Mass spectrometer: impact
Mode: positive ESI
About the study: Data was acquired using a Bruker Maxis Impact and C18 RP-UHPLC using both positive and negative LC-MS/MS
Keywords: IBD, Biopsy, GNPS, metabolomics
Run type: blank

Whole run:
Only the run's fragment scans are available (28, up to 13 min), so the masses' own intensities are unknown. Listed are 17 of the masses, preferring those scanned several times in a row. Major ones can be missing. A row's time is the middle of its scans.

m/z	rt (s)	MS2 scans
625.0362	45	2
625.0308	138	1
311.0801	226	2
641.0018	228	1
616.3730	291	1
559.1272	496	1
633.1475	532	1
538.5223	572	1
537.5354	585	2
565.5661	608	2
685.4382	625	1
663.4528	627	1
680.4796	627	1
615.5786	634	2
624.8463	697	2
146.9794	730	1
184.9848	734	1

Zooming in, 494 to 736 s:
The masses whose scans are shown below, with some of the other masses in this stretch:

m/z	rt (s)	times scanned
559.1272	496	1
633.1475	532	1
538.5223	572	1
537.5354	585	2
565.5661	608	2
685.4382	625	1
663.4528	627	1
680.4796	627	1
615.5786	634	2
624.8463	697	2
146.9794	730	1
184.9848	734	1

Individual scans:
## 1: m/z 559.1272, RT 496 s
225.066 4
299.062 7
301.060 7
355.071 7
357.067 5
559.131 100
Reads as siloxane background ion. A better scan would help confirm this.

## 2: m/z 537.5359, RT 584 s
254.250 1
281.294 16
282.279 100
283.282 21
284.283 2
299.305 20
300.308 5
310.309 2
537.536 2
[M+H]+ of C34H68N2O2; a weak lead is N-[2-(hexadecanoylamino)ethyl]hexadecanamide, CCCCCCCCCCCCCCCC(=O)NCCNC(=O)CCCCCCCCCCCCCCC or something close to it.
Assigned peaks:
537.536: precursor
299.305: C18H39N2O+
282.279: C18H36NO+
281.294: C18H37N2+

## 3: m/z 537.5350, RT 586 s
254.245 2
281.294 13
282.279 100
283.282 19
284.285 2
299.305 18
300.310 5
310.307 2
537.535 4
[M+H]+ of C34H68N2O2; a weak lead is N-[2-(hexadecanoylamino)ethyl]hexadecanamide, CCCCCCCCCCCCCCCC(=O)NCCNC(=O)CCCCCCCCCCCCCCC or something close to it. Class: Fatty Acyls.
Assigned peaks:
537.535: precursor
299.305: C18H39N2O+
282.279: C18H36NO+
281.294: C18H37N2+

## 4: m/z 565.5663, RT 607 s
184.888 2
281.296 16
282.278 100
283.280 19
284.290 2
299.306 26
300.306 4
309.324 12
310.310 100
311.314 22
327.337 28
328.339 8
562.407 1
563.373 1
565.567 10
[M+H]+ of C36H72N2O2; probably N-[2-(hexadecanoylamino)ethyl]octadecanamide, CCCCCCCCCCCCCCCCCC(=O)NCCNC(=O)CCCCCCCCCCCCCCC or a near isomer. Class: Fatty Acyls.
Assigned peaks:
565.567: precursor
327.337: C20H43N2O+
310.310: C20H40NO+
309.324: C20H41N2+
299.306: C18H39N2O+
282.278: C18H36NO+
281.296: C18H37N2+

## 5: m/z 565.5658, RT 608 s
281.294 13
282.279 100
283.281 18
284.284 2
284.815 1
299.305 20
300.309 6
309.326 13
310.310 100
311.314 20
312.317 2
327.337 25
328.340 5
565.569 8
[M+H]+ of C36H72N2O2; probably N-[2-(hexadecanoylamino)ethyl]octadecanamide, CCCCCCCCCCCCCCCCCC(=O)NCCNC(=O)CCCCCCCCCCCCCCC or a near isomer.
Assigned peaks:
565.569: precursor
327.337: C20H43N2O+
310.310: C20H40NO+
309.326: C20H41N2+
299.305: C18H39N2O+
282.279: C18H36NO+
281.294: C18H37N2+

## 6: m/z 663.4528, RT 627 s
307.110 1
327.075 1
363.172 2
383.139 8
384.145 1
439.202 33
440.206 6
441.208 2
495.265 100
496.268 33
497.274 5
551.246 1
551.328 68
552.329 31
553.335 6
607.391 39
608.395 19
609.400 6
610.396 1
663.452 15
[M+H]+, C42H63O4P, CC(C)(C)c1ccc(OP(=O)(Oc2ccc(C(C)(C)C)cc2C(C)(C)C)Oc2ccc(C(C)(C)C)cc2C(C)(C)C)c(C(C)(C)C)c1, Tris(2,4-di-tert-butylphenyl)phosphate [level 2].
Assigned peaks:
663.452: precursor
607.391: C38H56O4P+ (loss of C4H8)
551.328: C34H48O4P+
495.265: C30H40O4P+
439.202: C26H32O4P+
383.139: C22H24O4P+
327.075: C18H16O4P+

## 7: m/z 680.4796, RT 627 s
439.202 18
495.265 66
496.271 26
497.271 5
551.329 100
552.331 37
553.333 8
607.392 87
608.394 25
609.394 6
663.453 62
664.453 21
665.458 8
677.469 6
Elutes with scan 6, and the two masses fit one molecule, C42H63O4P, as [M+H]+ there and [M+NH4]+ here. So this ion is probably C42H67NO4P+.
Assigned peaks:
664.453: C41H63NO4P+ (loss of CH4)
663.453: C42H64O4P+ (loss of NH3)
607.392: C38H56O4P+ (loss of C4H11N)
551.329: C34H48O4P+
495.265: C30H40O4P+
439.202: C26H32O4P+

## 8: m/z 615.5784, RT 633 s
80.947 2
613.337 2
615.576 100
Composition C38H76N2NaO2+; not identified further. This ion alone may not settle the call.

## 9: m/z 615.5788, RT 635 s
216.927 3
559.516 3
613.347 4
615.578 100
Composition C38H76N2NaO2+; not identified further. This ion alone may not settle the call.

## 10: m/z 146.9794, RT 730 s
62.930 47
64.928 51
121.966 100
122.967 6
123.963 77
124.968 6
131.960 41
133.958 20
Reads as inorganic or metal-containing ion.

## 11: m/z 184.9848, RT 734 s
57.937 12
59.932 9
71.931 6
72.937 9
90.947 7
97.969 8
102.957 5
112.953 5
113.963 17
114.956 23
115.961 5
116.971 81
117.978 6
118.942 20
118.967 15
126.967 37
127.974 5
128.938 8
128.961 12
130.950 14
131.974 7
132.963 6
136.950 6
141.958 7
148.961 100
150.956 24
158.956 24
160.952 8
Reads as inorganic or metal-containing ion.

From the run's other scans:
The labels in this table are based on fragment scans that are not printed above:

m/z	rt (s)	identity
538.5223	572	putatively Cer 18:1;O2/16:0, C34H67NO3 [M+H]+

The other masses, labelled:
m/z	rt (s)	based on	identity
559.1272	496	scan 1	probably a siloxane background ion
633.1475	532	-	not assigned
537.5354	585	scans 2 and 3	tentatively N-[2-(hexadecanoylamino)ethyl]hexadecanamide or an isomer, C34H68N2O2 [M+H]+, usually a lab contaminant
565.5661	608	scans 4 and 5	likely N-[2-(hexadecanoylamino)ethyl]octadecanamide or an isomer, C36H72N2O2 [M+H]+, usually a lab contaminant
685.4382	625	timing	probably [M+Na]+ of the molecule that gives 663.4528 (putatively Tris(2,4-di-tert-butylphenyl)phosphate), usually a lab contaminant
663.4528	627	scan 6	putatively Tris(2,4-di-tert-butylphenyl)phosphate, C42H63O4P [M+H]+, usually a lab contaminant
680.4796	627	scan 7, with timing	probably [M+NH4]+ of the molecule that gives 663.4528 (putatively Tris(2,4-di-tert-butylphenyl)phosphate), usually a lab contaminant
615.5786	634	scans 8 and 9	probably C38H76N2NaO2+
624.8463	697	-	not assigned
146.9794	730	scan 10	probably an inorganic or metal-containing ion
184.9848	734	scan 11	probably an inorganic or metal-containing ion

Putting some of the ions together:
- At 627 s, 3 masses probably come from one molecule, putatively Tris(2,4-di-tert-butylphenyl)phosphate (C42H63O4P), usually a lab contaminant: 663.4528 [M+H]+, 685.4382 [M+Na]+ and 680.4796 [M+NH4]+.